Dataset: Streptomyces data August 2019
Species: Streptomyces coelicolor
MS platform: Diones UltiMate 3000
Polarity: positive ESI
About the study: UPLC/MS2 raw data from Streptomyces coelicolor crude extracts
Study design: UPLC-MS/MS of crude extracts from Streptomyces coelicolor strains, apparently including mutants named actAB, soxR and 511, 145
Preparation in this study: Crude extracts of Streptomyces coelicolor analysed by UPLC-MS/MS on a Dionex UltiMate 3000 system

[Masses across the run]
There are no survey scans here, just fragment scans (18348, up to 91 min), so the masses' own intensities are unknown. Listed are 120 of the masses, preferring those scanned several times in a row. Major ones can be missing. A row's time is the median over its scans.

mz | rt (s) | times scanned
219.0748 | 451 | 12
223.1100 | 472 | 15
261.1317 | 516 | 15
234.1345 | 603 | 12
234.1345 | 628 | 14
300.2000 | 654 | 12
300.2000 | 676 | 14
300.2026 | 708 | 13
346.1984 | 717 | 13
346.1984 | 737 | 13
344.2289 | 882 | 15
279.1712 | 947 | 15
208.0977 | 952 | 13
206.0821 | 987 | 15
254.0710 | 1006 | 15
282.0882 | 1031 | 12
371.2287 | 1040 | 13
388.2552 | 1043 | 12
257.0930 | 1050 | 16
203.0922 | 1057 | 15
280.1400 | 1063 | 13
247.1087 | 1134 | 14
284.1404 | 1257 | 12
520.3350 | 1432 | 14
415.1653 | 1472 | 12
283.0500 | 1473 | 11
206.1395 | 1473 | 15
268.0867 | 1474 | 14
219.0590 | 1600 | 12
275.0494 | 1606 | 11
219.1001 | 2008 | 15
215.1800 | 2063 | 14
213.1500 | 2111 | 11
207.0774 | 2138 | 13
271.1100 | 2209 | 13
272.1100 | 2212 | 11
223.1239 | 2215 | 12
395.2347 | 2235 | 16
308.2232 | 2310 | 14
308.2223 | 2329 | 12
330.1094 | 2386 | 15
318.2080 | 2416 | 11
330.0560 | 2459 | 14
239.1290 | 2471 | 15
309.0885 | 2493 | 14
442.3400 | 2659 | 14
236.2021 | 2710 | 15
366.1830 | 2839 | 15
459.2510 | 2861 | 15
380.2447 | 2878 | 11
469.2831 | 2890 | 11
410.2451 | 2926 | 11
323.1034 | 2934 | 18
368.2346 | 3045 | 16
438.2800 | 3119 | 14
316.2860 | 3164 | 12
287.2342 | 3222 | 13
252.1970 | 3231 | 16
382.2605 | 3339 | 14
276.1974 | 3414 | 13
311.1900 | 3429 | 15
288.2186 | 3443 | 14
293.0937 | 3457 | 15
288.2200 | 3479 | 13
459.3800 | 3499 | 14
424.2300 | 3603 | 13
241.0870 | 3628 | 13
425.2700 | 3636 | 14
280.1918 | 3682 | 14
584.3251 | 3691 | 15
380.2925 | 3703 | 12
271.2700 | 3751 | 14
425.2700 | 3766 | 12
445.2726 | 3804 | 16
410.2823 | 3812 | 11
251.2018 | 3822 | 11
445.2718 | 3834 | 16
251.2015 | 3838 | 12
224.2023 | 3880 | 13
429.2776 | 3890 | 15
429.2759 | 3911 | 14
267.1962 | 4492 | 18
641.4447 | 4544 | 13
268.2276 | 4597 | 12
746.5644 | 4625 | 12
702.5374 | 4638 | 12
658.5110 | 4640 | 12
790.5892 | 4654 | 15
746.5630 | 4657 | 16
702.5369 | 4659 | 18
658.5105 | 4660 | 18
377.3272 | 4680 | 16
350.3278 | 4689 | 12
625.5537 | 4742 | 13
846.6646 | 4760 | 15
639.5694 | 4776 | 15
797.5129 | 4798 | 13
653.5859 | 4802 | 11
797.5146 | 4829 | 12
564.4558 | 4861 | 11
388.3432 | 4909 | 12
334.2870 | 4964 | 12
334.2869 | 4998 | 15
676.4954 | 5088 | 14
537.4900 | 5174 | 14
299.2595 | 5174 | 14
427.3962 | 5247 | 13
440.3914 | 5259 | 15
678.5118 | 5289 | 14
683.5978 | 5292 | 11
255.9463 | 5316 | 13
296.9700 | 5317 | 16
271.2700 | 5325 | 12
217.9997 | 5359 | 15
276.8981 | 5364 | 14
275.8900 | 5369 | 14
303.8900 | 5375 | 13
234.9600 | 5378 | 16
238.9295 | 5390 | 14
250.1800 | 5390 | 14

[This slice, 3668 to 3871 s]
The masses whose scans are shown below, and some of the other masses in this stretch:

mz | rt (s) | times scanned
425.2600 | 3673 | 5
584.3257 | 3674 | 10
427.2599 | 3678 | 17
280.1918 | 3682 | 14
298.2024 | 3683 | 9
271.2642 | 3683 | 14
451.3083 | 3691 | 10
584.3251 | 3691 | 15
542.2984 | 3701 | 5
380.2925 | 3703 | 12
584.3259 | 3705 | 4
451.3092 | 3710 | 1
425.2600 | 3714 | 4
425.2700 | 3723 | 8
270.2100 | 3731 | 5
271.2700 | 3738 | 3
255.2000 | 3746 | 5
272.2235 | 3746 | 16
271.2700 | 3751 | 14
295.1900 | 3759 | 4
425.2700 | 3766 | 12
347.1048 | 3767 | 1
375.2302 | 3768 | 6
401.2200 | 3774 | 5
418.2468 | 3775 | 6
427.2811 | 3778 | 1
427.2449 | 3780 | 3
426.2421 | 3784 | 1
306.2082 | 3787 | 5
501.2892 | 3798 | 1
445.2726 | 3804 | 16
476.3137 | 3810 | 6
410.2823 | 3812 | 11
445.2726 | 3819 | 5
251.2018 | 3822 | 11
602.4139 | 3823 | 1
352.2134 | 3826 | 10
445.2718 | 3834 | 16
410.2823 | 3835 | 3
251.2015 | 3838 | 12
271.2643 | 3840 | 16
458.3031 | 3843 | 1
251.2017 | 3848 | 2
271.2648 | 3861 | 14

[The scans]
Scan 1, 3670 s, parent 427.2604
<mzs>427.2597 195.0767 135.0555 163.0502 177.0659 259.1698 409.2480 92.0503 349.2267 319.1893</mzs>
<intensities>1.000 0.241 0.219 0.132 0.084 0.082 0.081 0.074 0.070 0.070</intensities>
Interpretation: Ion C25H35N2O4+, likely [M+H]+ of C25H34N2O4; structure open.
Peaks: 92.0503 = C6H6N+; 135.0555 = C7H7N2O+; 163.0502 = C8H7N2O2+; 177.0659 = C9H9N2O2+; 195.0767 = C9H11N2O3+; 259.1698 = C17H23O2+; 349.2267 = C20H31NO4+•; 427.2597 = C25H35N2O4+ precursor

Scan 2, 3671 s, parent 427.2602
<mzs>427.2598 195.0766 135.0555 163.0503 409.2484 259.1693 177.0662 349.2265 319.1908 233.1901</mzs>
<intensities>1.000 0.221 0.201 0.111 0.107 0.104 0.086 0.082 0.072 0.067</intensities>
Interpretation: Best ion formula, uncertain: C25H35N2O4+. A better scan would help confirm this.

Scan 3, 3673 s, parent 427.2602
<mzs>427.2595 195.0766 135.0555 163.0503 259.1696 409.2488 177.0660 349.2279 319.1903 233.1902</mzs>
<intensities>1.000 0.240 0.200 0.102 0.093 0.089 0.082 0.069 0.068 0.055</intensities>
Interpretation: Best ion formula, uncertain: C25H35N2O4+. A better scan would help confirm this.

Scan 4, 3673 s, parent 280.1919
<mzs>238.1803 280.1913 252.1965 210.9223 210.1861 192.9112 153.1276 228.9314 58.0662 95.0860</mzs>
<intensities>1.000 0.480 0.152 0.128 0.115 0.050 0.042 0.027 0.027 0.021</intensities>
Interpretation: The ion is C16H26NO3+. Another ion of the same compound would help confirm this.

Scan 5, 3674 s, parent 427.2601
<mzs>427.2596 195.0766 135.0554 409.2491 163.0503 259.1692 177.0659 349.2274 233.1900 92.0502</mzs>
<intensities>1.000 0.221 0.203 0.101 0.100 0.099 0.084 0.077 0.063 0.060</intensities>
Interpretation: Best ion formula, uncertain: C25H35N2O4+. A better scan would help confirm this.

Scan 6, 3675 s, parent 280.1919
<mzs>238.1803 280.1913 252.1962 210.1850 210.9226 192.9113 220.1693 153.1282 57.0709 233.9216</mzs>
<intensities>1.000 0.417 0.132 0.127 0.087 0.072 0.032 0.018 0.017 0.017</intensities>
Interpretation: The ion is C16H26NO3+. Another ion of the same compound would help confirm this.

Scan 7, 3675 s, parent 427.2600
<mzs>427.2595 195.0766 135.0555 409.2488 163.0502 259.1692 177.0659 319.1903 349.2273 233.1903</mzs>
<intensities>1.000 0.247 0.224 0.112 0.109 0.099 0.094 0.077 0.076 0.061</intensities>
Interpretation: Best ion formula, uncertain: C25H35N2O4+. A better scan would help confirm this.
Peaks: 135.0555 = C7H7N2O+; 163.0502 = C8H7N2O2+; 177.0659 = C9H9N2O2+; 195.0766 = C9H11N2O3+; 349.2273 = C20H31NO4+•; 427.2595 = C25H35N2O4+ precursor

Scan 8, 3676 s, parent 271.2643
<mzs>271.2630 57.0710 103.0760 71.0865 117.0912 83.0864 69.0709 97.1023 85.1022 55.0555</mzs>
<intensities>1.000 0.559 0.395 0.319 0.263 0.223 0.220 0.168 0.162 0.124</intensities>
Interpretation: Small ions: 103.0760 C5H11O2+, 97.1023 C7H13+, 85.1022 C6H13+, 83.0864 C6H11+, 71.0865 C5H11+, 69.0709 C5H9+. No confident formula. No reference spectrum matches.

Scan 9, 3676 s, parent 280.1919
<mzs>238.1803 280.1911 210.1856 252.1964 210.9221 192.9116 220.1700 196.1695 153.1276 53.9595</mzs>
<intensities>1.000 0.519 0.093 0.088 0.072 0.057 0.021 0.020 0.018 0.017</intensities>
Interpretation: The ion is C16H26NO3+. Another ion of the same compound would help confirm this.

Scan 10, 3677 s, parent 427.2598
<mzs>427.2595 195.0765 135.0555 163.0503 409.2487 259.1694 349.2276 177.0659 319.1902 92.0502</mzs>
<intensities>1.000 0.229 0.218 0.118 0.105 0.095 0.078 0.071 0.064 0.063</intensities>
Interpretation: Best ion formula, uncertain: C25H35N2O4+. A better scan would help confirm this.

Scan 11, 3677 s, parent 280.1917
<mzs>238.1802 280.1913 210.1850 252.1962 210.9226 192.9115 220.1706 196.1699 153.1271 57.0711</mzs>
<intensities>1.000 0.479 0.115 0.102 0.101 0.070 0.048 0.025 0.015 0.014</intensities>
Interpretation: The ion is C16H26NO3+. Another ion of the same compound would help confirm this.

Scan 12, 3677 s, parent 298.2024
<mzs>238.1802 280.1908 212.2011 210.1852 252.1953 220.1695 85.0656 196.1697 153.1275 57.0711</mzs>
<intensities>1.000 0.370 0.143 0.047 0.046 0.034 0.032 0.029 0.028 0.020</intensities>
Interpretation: Best ion formula, uncertain: C16H28NO4+. Another ion of the same compound would help confirm this.

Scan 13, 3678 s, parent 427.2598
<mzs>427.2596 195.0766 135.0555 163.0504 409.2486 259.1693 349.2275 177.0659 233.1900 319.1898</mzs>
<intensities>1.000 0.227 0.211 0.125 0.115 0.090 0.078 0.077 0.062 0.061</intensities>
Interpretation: Best ion formula, uncertain: C25H35N2O4+. A better scan would help confirm this.
Peaks: 135.0555 = C7H7N2O+; 163.0504 = C8H7N2O2+; 177.0659 = C9H9N2O2+; 195.0766 = C9H11N2O3+; 349.2275 = C20H31NO4+•; 427.2596 = C25H35N2O4+ precursor

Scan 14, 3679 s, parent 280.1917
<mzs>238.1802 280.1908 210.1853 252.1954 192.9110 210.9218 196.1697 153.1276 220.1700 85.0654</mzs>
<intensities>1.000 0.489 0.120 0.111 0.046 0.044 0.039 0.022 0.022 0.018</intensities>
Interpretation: The ion is C16H26NO3+. Another ion of the same compound would help confirm this.

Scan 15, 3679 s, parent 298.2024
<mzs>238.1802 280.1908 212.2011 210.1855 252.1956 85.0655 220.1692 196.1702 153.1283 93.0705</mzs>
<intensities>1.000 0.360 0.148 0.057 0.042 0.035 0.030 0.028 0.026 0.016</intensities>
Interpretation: Best ion formula, uncertain: C16H28NO4+. Another ion of the same compound would help confirm this.

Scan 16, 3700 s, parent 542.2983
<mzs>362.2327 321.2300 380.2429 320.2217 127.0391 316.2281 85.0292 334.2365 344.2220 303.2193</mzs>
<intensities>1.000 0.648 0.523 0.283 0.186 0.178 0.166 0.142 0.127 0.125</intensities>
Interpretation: Best ion formula, uncertain: C27H44NO10+.
Peaks: 85.0292 = C4H5O2+; 127.0391 = C6H7O3+; 303.2193 = C16H31O5+; 316.2281 = C20H30NO2+; 321.2300 = C16H33O6+

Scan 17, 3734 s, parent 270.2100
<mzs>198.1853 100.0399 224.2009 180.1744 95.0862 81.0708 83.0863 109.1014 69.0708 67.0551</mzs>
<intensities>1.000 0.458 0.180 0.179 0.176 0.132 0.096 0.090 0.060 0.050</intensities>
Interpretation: Ion C15H28NO3+, likely [M+H]+ of C15H27NO3; structure open.

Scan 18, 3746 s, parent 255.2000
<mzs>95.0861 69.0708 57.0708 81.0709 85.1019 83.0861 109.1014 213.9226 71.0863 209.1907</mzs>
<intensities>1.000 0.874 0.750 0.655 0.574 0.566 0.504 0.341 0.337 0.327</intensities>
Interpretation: No confident formula. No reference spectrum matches.

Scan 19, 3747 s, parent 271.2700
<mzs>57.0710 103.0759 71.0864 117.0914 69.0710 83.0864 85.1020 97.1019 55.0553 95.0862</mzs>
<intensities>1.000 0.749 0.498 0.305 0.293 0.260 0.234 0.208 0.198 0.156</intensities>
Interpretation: Small ions: 71.0864 C5H11+. No confident formula. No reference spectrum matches.

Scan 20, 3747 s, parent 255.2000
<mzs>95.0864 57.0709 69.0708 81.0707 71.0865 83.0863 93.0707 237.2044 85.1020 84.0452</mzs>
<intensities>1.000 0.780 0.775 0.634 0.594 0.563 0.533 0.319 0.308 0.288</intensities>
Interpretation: No confident formula. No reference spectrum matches.

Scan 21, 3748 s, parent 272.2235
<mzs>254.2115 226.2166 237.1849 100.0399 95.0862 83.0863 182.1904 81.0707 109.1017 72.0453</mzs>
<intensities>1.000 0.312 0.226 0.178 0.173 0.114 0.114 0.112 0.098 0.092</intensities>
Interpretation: The ion is C15H30NO3+.

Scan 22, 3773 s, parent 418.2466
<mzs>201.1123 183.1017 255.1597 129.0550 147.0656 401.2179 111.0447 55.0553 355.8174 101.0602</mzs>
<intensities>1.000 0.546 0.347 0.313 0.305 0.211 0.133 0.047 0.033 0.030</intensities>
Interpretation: The ion is C20H36NO8+.
Peaks: 55.0553 = C4H7+; 111.0447 = C6H7O2+; 129.0550 = C6H9O3+; 147.0656 = C6H11O4+; 183.1017 = C10H15O3+; 255.1597 = C14H23O4+; 401.2179 = C20H33O8+ (loss of NH3)

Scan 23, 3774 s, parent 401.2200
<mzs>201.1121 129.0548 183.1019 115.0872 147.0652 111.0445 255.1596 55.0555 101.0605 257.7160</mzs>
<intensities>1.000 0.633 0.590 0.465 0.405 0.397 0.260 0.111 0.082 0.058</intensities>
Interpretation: The ion at 201.1121 would be the monomer if this is a proton-bound dimer. Tentative formulas, best first: C21H29N4O4+ 0.51. The first would be C21H28N4O4 as [M+H]+. Assuming C21H29N4O4+: fragment formulas: 183.1019 C10H15O3+, 147.0652 C6H11O4+, 129.0548 C6H9O3+, 115.0872 C5H11N2O+, 111.0445 C6H7O2+, 101.0605 C5H9O2+, 55.0555 C4H7+. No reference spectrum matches.

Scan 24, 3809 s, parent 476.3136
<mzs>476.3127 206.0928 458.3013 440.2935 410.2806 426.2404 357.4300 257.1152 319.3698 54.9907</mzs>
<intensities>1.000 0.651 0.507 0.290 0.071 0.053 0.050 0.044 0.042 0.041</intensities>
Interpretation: Best ion formula, uncertain: C26H42N3O5+.
Peaks: 206.0928 = C10H12N3O2+; 257.1152 = C11H17N2O5+; 410.2806 = C22H38N2O5+•; 440.2935 = C26H38N3O3+ (loss of 2 H2O); 476.3127 = C26H42N3O5+ precursor

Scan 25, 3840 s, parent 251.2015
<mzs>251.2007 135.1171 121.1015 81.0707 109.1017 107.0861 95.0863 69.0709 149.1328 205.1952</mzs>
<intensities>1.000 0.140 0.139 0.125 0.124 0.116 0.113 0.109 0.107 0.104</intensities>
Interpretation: Ion C16H27O2+, likely [M+H]+ of C16H26O2; structure open.
Chance of each structure for C16H26O2 [M+H]+: Sclareolide, CC1(C)CCCC2(C)C1CCC1(C)OC(=O)CC12 0.11; none of these 0.89
Peaks: 69.0709 = C5H9+; 81.0707 = C6H9+; 95.0863 = C7H11+; 107.0861 = C8H11+; 109.1017 = C8H13+; 121.1015 = C9H13+; 135.1171 = C10H15+; 149.1328 = C11H17+; 251.2007 = C16H27O2+ precursor

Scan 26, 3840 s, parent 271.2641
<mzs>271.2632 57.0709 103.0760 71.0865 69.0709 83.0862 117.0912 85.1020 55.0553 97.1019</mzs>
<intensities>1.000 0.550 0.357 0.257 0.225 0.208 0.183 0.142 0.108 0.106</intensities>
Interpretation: Ion C17H35O2+, likely [M+H]+ of C17H34O2; structure open. Likely class: Fatty Acyls.
Chance of each structure for C17H34O2 [M+H]+: Methyl hexadecanoate, CCCCCCCCCCCCCCCC(=O)OC 0.38; none of these 0.62
Peaks: 55.0553 = C4H7+; 57.0709 = C4H9+; 69.0709 = C5H9+; 71.0865 = C5H11+; 83.0862 = C6H11+; 85.1020 = C6H13+; 97.1019 = C7H13+; 103.0760 = C5H11O2+; 117.0912 = C6H13O2+; 271.2632 = C17H35O2+ precursor

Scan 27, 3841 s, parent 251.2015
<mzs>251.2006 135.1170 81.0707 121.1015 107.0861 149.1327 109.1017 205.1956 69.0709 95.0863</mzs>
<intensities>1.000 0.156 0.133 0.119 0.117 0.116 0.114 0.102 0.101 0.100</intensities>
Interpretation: Ion C16H27O2+, likely [M+H]+ of C16H26O2; structure open.
Chance of each structure for C16H26O2 [M+H]+: Sclareolide, CC1(C)CCCC2(C)C1CCC1(C)OC(=O)CC12 0.11; none of these 0.89
Peaks: 69.0709 = C5H9+; 81.0707 = C6H9+; 95.0863 = C7H11+; 107.0861 = C8H11+; 109.1017 = C8H13+; 121.1015 = C9H13+; 135.1170 = C10H15+; 149.1327 = C11H17+; 205.1956 = C15H25+ (loss of CH2O2); 251.2006 = C16H27O2+ precursor

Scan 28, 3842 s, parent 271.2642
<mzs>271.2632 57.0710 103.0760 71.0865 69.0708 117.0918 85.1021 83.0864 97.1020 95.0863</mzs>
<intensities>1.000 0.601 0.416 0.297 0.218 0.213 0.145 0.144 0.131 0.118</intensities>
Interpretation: Ion C17H35O2+, likely [M+H]+ of C17H34O2; structure open.
Chance of each structure for C17H34O2 [M+H]+: Methyl hexadecanoate, CCCCCCCCCCCCCCCC(=O)OC 0.38; none of these 0.62
Peaks: 57.0710 = C4H9+; 69.0708 = C5H9+; 71.0865 = C5H11+; 83.0864 = C6H11+; 85.1021 = C6H13+; 95.0863 = C7H11+; 97.1020 = C7H13+; 103.0760 = C5H11O2+; 117.0918 = C6H13O2+; 271.2632 = C17H35O2+ precursor

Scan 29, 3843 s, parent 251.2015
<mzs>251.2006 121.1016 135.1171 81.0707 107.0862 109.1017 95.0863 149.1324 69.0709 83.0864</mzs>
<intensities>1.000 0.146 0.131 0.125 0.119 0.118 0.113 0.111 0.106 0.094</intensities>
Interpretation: Ion C16H27O2+, likely [M+H]+ of C16H26O2; structure open.
Chance of each structure for C16H26O2 [M+H]+: Sclareolide, CC1(C)CCCC2(C)C1CCC1(C)OC(=O)CC12 0.11; none of these 0.89
Peaks: 69.0709 = C5H9+; 81.0707 = C6H9+; 83.0864 = C6H11+; 95.0863 = C7H11+; 107.0862 = C8H11+; 109.1017 = C8H13+; 121.1016 = C9H13+; 135.1171 = C10H15+; 149.1324 = C11H17+; 251.2006 = C16H27O2+ precursor

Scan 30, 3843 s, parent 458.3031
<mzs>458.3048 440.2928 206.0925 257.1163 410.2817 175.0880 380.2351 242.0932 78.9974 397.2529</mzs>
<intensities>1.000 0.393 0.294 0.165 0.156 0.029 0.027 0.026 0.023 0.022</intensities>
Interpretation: The ion is C26H40N3O4+.
Peaks: 175.0880 = C10H11N2O+; 242.0932 = C13H12N3O2+; 380.2351 = C23H30N3O2+; 410.2817 = C25H36N3O2+ (loss of CH4O2); 440.2928 = C26H38N3O3+ (loss of H2O); 458.3048 = C26H40N3O4+ precursor

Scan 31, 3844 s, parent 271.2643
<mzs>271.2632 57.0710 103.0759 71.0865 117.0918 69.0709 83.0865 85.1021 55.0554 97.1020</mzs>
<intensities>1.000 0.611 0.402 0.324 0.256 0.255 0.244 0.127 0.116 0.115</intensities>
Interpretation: Ion C17H35O2+, likely [M+H]+ of C17H34O2; structure open. Likely class: Fatty Acyls.
Chance of each structure for C17H34O2 [M+H]+: Methyl hexadecanoate, CCCCCCCCCCCCCCCC(=O)OC 0.37; none of these 0.63
Peaks: 55.0554 = C4H7+; 57.0710 = C4H9+; 69.0709 = C5H9+; 71.0865 = C5H11+; 83.0865 = C6H11+; 85.1021 = C6H13+; 97.1020 = C7H13+; 103.0759 = C5H11O2+; 117.0918 = C6H13O2+; 271.2632 = C17H35O2+ precursor

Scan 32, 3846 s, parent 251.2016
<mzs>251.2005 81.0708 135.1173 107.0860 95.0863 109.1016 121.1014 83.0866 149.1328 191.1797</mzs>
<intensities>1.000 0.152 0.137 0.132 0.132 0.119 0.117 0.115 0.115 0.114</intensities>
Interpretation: C16H26O2, [M+H]+: Sclareolide or an isomer (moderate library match). C1CC(C)(C)C2CCC3(C)OC(=O)CC3C2(C)C1. Compound class: Naphthofurans.
Peaks: 81.0708 = C6H9+; 83.0866 = C6H11+; 95.0863 = C7H11+; 107.0860 = C8H11+; 109.1016 = C8H13+; 121.1014 = C9H13+; 135.1173 = C10H15+; 149.1328 = C11H17+; 191.1797 = C14H23+ (loss of C2H4O2); 251.2005 = C16H27O2+ precursor

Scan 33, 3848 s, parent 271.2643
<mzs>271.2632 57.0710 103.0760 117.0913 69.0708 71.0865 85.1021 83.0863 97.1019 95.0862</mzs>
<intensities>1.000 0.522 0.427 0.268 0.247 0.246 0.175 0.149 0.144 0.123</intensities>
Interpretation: Ion C17H35O2+, likely [M+H]+ of C17H34O2; structure open.
Chance of each structure for C17H34O2 [M+H]+: Methyl hexadecanoate, CCCCCCCCCCCCCCCC(=O)OC 0.38; none of these 0.62
Peaks: 57.0710 = C4H9+; 69.0708 = C5H9+; 71.0865 = C5H11+; 83.0863 = C6H11+; 85.1021 = C6H13+; 95.0862 = C7H11+; 97.1019 = C7H13+; 103.0760 = C5H11O2+; 117.0913 = C6H13O2+; 271.2632 = C17H35O2+ precursor

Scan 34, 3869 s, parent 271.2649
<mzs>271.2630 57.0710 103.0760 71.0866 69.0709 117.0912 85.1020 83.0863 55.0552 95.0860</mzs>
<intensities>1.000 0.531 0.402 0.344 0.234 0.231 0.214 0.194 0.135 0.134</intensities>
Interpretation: Small ions: 103.0760 C5H11O2+, 85.1020 C6H13+, 83.0863 C6H11+, 71.0866 C5H11+, 69.0709 C5H9+, 55.0552 C4H7+. No confident formula. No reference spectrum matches.

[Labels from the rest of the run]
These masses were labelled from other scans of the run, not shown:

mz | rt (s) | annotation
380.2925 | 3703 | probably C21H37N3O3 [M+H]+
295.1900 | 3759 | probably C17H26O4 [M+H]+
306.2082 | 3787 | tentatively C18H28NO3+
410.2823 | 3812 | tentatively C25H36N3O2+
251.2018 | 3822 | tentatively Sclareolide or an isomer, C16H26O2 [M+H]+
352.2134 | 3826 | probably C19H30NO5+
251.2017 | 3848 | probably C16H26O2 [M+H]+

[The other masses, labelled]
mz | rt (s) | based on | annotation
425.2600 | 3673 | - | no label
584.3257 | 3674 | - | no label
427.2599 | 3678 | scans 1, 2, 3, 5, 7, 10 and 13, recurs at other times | probably C25H34N2O4 [M+H]+ (perhaps background, or a peak's tail)
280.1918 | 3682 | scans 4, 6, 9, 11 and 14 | probably C16H26NO3+
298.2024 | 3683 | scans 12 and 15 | tentatively C16H28NO4+
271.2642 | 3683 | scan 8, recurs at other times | no label (perhaps background, or a peak's tail)
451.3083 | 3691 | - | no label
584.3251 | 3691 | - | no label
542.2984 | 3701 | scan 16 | tentatively C27H44NO10+
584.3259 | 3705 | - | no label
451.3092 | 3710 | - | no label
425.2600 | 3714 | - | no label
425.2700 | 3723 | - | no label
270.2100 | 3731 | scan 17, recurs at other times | probably C15H27NO3 [M+H]+ (perhaps background, or a peak's tail)
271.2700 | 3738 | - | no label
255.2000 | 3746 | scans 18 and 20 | no label
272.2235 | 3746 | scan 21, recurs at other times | probably C15H30NO3+ (perhaps background, or a peak's tail)
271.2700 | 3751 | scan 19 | no label
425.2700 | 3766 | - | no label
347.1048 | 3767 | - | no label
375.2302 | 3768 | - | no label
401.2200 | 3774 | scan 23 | no label
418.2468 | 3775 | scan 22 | C20H36NO8+
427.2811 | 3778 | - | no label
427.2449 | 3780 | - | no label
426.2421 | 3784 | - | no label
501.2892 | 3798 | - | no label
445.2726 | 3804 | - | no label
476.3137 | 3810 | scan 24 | tentatively C26H42N3O5+
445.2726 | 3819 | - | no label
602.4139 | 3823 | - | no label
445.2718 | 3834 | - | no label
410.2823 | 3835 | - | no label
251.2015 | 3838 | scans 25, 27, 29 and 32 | tentatively Sclareolide or an isomer, C16H26O2 [M+H]+
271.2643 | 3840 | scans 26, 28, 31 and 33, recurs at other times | probably C17H34O2 [M+H]+ (perhaps background, or a peak's tail)
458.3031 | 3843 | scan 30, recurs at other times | C26H40N3O4+ (perhaps background, or a peak's tail)
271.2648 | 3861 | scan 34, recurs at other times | no label (perhaps background, or a peak's tail)